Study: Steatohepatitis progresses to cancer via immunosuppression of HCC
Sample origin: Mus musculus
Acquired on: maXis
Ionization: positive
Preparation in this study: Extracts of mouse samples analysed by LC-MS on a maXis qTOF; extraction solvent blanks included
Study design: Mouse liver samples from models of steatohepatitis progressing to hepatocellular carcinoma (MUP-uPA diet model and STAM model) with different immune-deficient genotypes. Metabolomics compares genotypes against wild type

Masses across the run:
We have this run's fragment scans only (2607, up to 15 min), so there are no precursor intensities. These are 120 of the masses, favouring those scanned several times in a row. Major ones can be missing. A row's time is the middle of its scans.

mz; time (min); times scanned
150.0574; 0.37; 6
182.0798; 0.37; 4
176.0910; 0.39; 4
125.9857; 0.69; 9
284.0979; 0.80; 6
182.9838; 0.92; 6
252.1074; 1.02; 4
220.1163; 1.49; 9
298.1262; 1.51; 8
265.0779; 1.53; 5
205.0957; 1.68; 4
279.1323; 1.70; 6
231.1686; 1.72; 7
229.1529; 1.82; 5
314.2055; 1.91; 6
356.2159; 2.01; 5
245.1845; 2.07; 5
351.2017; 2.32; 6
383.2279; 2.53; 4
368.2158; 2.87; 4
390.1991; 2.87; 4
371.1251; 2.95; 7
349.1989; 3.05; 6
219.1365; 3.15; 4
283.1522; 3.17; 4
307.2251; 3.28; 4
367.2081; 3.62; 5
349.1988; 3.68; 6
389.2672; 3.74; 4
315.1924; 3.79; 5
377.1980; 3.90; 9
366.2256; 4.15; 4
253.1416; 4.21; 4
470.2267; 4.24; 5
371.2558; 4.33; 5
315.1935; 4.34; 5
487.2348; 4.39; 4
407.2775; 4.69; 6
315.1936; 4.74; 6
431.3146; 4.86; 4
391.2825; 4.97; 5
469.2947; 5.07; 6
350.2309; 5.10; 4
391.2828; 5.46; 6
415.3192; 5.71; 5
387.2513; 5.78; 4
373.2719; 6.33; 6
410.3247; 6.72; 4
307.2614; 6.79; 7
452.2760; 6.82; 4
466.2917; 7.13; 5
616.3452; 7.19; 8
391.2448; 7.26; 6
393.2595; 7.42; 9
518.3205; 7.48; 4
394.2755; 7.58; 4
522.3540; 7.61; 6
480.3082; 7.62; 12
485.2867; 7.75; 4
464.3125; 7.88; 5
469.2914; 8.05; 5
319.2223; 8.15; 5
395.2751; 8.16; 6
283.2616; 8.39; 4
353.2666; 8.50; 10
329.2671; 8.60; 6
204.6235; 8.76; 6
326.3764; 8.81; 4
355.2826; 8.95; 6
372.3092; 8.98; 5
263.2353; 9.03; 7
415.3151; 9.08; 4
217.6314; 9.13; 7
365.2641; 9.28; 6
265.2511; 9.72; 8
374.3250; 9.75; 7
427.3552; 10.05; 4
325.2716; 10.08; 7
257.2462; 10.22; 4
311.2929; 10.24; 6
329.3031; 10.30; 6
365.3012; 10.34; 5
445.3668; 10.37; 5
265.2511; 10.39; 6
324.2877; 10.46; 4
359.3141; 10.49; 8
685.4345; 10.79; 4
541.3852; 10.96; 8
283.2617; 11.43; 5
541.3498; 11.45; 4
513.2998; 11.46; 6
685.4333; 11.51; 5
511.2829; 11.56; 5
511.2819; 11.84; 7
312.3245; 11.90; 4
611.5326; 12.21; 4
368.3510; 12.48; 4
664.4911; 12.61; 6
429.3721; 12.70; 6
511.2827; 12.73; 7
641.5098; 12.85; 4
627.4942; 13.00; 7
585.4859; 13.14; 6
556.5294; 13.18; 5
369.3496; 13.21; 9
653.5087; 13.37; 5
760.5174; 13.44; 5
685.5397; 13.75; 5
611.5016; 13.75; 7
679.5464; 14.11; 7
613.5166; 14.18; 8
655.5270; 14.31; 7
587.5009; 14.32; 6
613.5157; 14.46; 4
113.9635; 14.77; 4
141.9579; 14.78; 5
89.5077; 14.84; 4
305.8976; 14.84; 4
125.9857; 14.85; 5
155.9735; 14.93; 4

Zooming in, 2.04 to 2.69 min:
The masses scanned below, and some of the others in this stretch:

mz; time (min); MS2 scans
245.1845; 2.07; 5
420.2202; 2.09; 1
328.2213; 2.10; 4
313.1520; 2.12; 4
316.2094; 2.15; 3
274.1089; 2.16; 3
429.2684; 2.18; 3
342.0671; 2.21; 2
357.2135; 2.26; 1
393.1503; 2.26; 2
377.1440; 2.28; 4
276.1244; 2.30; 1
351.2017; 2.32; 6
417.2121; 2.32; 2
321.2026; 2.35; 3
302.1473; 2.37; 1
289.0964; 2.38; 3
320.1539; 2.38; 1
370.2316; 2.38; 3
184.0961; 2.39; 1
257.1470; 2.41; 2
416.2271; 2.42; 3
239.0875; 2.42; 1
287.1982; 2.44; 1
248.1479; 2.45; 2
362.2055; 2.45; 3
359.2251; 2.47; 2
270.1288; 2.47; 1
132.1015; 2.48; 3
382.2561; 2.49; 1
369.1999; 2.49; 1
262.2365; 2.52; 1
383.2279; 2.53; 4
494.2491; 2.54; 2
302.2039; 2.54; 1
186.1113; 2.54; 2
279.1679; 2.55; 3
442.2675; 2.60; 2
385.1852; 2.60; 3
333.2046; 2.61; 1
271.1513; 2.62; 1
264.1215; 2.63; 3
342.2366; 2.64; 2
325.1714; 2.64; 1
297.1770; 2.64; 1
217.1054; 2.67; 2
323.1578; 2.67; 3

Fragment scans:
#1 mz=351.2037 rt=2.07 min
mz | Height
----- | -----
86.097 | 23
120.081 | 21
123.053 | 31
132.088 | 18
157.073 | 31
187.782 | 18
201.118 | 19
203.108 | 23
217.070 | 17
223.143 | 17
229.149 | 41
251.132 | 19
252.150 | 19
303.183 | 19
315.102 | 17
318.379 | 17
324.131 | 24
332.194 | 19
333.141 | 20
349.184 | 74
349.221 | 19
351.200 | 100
Ion formula probably C17H27N4O4+. This scan alone may not settle the call.

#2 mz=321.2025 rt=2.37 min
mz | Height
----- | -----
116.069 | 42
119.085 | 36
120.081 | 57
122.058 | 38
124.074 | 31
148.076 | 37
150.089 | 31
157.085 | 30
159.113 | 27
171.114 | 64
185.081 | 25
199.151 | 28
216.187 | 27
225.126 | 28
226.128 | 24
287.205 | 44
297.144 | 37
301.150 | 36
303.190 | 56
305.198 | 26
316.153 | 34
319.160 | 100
Fragments with one fitting formula: 120.081 C8H10N+, 119.085 C9H11+, 116.069 C5H10NO2+.

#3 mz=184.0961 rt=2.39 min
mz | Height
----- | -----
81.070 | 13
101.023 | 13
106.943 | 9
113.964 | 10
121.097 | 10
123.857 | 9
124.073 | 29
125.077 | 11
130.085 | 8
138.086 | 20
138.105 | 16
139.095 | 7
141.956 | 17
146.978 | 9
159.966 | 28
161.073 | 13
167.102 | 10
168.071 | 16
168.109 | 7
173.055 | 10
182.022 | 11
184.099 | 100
Fragments with one fitting formula: 101.023 C4H5O3+, 81.070 C6H9+.

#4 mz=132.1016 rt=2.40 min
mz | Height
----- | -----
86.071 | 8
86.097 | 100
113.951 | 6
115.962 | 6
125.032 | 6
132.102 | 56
C6H14NO2+; most likely C6H13NO2 as [M+H]+. No structure assigned. Class: Carboxylic acids and derivatives.
Peak assignments: 132.102 precursor; 86.097 C5H12N+

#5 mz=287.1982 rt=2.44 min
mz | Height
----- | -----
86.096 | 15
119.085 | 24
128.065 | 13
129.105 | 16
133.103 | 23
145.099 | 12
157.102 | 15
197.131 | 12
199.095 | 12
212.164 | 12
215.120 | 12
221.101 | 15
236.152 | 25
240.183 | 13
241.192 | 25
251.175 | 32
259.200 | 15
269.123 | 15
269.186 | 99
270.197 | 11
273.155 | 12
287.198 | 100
Mass differences fit CH2O2 to 241.192. Fragments with one fitting formula: 119.085 C9H11+, 86.096 C5H12N+.

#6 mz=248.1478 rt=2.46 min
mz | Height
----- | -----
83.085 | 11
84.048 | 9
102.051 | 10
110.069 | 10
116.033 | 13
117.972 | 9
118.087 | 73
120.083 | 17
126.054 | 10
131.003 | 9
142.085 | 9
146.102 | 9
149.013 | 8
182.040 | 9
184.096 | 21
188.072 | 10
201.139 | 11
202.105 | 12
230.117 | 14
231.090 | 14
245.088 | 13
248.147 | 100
The ion is C11H22NO5+. This scan alone may not settle the call.

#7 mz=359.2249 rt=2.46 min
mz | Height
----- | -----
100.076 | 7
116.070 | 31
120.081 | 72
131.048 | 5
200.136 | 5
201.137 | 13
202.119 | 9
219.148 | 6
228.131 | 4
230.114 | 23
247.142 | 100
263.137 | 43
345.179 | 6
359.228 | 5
Ion formula probably C16H31N4O5+.
Peak assignments: 359.228 precursor; 263.137 C14H19N2O3+; 247.142 C14H19N2O2+; 228.131 C10H18N3O3+; 219.148 C13H19N2O+; 202.119 C8H16N3O3+; 201.137 C13H17N2+; 131.048 C9H7O+; 120.081 C8H10N+; 116.070 C5H10NO2+; 100.076 C5H10NO+

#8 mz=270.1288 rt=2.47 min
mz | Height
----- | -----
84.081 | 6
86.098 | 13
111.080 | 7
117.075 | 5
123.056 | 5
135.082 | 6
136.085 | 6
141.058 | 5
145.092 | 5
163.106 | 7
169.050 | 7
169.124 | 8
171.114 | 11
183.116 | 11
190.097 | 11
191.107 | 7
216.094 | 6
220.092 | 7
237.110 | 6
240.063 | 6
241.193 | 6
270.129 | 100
Ion formula probably C11H21NNaO5+. This ion alone may not settle the call.

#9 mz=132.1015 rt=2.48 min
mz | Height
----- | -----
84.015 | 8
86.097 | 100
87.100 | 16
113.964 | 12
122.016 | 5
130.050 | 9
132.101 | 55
[M+H]+ of C6H13NO2; a weak lead is Leucine, CC(C)CC(N)C(=O)O or something close to it. Class: Carboxylic acids and derivatives.
Peak assignments: 132.101 precursor; 86.097 C5H12N+

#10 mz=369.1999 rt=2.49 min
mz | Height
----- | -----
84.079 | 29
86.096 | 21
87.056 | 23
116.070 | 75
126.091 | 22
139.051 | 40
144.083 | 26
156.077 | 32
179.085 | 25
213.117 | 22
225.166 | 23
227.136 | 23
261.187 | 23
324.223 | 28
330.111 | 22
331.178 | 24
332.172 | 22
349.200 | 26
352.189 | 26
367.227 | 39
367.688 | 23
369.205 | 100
Fragments with one fitting formula: 116.070 C5H10NO2+, 87.056 C3H7N2O+, 86.096 C5H12N+, 84.079 C5H10N+.

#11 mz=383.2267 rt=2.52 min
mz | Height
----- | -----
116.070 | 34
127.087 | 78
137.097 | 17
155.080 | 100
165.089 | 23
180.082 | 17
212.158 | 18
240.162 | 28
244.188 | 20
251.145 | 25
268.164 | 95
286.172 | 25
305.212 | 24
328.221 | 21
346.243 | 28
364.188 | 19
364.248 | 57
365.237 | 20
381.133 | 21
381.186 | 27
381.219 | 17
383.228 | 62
C18H31N4O5+; most likely C18H30N4O5 as [M+H]+. No structure assigned. This scan alone may not settle the call.
Peak assignments: 383.228 precursor; 328.221 C16H30N3O4+; 286.172 C13H24N3O4+; 268.164 C13H22N3O3+; 155.080 C7H11N2O2+; 127.087 C6H11N2O+; 116.070 C5H10NO2+
Chance of each structure for C18H30N4O5 [M+H]+: CCC(C)C(NC(=O)C1CCCN1C(=O)CN)C(=O)N1CCCC1C(=O)O: 11%; something else: 89%

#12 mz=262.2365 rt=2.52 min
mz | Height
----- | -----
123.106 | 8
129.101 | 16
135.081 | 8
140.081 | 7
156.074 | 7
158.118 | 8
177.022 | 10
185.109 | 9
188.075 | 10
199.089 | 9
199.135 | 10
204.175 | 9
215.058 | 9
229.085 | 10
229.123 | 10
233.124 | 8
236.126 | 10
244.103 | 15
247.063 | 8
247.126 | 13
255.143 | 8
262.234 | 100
Ion formula probably C14H32NO3+. This scan alone may not settle the call.

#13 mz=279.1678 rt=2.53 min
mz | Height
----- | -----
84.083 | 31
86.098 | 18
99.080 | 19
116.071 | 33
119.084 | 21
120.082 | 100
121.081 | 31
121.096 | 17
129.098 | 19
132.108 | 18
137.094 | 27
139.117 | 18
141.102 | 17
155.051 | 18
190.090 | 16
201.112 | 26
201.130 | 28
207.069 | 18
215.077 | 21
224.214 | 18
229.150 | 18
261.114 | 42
The ion is C15H23N2O3+. This scan alone may not settle the call.

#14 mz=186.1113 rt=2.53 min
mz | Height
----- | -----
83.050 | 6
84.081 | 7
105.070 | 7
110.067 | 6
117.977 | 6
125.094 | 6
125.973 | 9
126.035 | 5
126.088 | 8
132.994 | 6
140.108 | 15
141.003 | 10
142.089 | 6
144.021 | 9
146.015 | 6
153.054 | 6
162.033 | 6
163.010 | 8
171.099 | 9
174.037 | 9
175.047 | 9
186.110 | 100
The ion is C9H16NO3+.

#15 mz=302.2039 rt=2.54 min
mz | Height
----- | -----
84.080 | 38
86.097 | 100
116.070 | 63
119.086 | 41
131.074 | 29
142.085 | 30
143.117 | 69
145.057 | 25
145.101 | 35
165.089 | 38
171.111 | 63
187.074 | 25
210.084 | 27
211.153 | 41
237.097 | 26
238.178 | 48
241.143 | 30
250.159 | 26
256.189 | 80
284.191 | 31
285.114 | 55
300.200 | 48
Candidate ion formulas, none certain: C14H28N3O4+ 0.14. Fragments with one fitting formula: 116.070 C5H10NO2+, 86.097 C5H12N+, 84.080 C5H10N+.

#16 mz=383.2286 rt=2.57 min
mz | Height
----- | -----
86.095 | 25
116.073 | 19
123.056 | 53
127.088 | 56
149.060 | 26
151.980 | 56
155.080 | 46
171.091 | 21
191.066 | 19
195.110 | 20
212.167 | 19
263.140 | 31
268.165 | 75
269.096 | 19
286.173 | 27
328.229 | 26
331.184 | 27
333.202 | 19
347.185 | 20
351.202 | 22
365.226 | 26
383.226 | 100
C18H31N4O5+; most likely C18H30N4O5 as [M+H]+. No structure assigned. This scan alone may not settle the call.
Peak assignments: 383.226 precursor; 351.202 C17H27N4O4+; 286.173 C13H24N3O4+; 268.165 C13H22N3O3+; 263.140 C14H19N2O3+; 191.066 C6H11N2O5+; 171.091 C11H11N2+; 155.080 C7H11N2O2+; 149.060 C9H9O2+; 127.088 C6H11N2O+; 123.056 C6H7N2O+; 86.095 C5H12N+
Chance of each structure for C18H30N4O5 [M+H]+: CCC(C)C(NC(=O)C1CCCN1C(=O)CN)C(=O)N1CCCC1C(=O)O: 14%; CC(C)CC(NC(=O)C1CCCN1C(=O)CN)C(=O)N1CCCC1C(=O)O (in silico): 3%; something else: 83%

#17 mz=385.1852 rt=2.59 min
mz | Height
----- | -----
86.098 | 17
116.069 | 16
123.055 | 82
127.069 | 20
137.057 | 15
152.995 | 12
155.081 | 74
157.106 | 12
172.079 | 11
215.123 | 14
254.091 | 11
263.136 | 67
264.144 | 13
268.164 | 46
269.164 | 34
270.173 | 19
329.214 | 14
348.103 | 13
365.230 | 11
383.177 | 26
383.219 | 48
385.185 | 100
Not annotated.

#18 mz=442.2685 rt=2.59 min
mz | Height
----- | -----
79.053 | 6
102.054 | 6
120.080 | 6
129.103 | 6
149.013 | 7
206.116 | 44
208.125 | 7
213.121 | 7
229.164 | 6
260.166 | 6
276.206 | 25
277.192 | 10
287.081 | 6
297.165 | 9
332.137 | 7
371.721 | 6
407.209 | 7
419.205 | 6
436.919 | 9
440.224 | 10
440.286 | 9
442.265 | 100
C25H36N3O4+; most likely C25H35N3O4 as [M+H]+. No structure assigned. Class: Phenols. This scan alone may not settle the call.
Peak assignments: 442.265 precursor; 297.165 C23H21+; 276.206 C16H26N3O+; 260.166 C16H22NO2+; 213.121 C10H17N2O3+; 206.116 C12H16NO2+; 129.103 C6H13N2O+; 120.080 C8H10N+; 102.054 C4H8NO2+; 79.053 C6H7+
Chance of each structure for C25H35N3O4 [M+H]+: NCCCCN(CCCNC(=O)CCc1ccc(O)cc1)C(=O)CCc1ccc(O)cc1 (in silico): 10%; O=C(CCc1ccc(O)cc1)NCCCCNCCCNC(=O)CCc1ccc(O)cc1 (in silico): 4%; something else: 86%

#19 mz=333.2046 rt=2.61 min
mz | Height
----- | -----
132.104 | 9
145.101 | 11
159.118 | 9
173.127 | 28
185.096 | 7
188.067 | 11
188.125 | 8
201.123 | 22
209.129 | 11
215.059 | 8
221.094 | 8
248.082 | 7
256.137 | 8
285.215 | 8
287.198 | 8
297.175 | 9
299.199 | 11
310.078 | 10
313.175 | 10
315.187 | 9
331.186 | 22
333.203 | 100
Ion formula probably C20H29O4+.

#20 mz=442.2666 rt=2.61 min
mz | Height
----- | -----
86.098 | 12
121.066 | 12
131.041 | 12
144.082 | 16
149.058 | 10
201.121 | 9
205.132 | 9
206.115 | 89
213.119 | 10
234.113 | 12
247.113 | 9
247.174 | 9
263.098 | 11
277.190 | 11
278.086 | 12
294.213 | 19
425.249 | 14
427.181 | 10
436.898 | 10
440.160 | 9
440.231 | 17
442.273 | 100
The ion is C25H36N3O4+. This scan alone may not settle the call.

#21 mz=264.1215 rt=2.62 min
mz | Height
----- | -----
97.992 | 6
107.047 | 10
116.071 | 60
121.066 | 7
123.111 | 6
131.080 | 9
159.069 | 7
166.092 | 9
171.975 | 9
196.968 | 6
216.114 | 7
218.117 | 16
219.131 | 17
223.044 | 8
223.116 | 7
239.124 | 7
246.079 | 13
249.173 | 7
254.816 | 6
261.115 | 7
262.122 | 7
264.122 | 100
C14H18NO4+; most likely C14H17NO4 as [M+H]+. No structure assigned.

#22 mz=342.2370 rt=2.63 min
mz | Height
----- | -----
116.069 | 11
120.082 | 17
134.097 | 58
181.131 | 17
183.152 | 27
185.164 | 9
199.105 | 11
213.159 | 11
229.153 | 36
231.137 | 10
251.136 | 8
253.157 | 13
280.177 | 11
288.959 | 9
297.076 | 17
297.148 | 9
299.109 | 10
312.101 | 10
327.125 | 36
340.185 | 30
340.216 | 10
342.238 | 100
The ion is C17H32N3O4+. This scan alone may not settle the call.

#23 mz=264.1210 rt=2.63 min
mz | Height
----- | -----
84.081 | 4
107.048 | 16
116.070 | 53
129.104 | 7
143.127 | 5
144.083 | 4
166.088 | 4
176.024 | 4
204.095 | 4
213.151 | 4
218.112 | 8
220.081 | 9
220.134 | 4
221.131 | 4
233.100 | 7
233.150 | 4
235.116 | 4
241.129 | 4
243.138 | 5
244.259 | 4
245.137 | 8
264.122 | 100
C14H18NO4+; most likely C14H17NO4 as [M+H]+. No structure assigned.
Peak assignments: 264.122 precursor; 220.134 C13H18NO2+; 116.070 C5H10NO2+; 107.048 C7H7O+; 84.081 C5H10N+
Chance of each structure for C14H17NO4 [M+H]+: 1-[2-(2-methoxyphenyl)acetyl]pyrrolidine-2-carboxylic acid, COc1ccccc1CC(=O)N1CCCC1C(=O)O: 6%; O=C(O)C1CCCN1C(=O)CCc1ccc(O)cc1 (in silico): 5%; something else: 89%

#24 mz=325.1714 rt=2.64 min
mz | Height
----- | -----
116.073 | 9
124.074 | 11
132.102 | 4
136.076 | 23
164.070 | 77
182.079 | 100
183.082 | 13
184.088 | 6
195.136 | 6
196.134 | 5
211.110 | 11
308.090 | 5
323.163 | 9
Ion formula probably C16H25N2O5+. This scan alone may not settle the call.
Peak assignments: 211.110 C15H15O+; 196.134 C11H18NO2+; 195.136 C12H19O2+; 182.079 C9H12NO3+; 164.070 C9H10NO2+; 136.076 C8H10NO+; 132.102 C6H14NO2+; 124.074 C7H10NO+

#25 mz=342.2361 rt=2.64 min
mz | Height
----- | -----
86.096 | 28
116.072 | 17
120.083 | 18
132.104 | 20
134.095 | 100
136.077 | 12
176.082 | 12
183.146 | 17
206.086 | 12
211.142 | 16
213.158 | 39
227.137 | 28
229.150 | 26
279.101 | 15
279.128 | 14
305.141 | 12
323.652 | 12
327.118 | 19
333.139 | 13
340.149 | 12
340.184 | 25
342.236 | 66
The ion is C17H32N3O4+. This scan alone may not settle the call.

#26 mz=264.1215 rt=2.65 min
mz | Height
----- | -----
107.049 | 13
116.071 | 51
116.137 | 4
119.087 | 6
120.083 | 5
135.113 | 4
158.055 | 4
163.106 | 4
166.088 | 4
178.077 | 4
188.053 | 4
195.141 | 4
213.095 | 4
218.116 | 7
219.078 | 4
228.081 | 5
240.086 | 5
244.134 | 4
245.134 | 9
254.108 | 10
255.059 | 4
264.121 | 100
C14H18NO4+; most likely C14H17NO4 as [M+H]+. No structure assigned.
Peak assignments: 264.121 precursor; 218.116 C13H16NO2+; 116.071 C5H10NO2+; 107.049 C7H7O+

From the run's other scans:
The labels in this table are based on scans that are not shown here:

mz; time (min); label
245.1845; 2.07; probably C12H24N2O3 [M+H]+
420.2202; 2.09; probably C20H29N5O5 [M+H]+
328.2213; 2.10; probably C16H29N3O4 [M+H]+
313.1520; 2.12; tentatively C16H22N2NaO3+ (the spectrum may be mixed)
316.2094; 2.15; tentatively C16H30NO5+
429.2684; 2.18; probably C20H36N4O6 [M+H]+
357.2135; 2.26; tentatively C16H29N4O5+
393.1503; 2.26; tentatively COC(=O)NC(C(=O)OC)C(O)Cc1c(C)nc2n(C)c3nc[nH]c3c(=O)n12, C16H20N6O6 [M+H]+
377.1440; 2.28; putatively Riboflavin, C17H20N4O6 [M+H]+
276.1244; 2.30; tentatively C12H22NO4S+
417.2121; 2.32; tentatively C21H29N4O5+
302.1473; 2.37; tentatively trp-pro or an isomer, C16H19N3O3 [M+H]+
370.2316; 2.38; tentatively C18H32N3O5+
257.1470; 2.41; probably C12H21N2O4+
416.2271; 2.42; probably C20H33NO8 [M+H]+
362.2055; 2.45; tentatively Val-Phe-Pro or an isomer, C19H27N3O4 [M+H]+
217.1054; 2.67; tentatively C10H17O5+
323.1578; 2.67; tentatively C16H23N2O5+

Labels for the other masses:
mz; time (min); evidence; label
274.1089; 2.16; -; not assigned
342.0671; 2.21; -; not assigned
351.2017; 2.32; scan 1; tentatively C17H27N4O4+
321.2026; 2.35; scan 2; not assigned
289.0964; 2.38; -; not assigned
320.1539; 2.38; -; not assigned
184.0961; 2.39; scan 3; not assigned
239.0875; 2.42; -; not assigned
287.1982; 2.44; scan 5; not assigned
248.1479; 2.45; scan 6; probably C11H22NO5+
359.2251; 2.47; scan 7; tentatively C16H31N4O5+
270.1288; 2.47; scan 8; tentatively C11H21NNaO5+
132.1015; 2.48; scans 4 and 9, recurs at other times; tentatively Leucine or an isomer, C6H13NO2 [M+H]+ (perhaps background, or a peak's tail)
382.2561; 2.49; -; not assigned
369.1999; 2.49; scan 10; not assigned
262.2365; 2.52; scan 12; tentatively C14H32NO3+
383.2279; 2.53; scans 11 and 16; probably C18H30N4O5 [M+H]+
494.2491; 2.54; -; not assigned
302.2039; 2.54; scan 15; not assigned
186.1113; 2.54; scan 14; probably C9H16NO3+
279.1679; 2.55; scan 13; probably C15H23N2O3+
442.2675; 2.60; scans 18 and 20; probably C25H35N3O4 [M+H]+
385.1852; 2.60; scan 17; not assigned
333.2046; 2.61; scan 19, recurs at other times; tentatively C20H29O4+ (perhaps background, or a peak's tail)
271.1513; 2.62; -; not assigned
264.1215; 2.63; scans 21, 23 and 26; probably C14H17NO4 [M+H]+
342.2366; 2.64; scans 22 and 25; probably C17H32N3O4+
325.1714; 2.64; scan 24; tentatively C16H25N2O5+
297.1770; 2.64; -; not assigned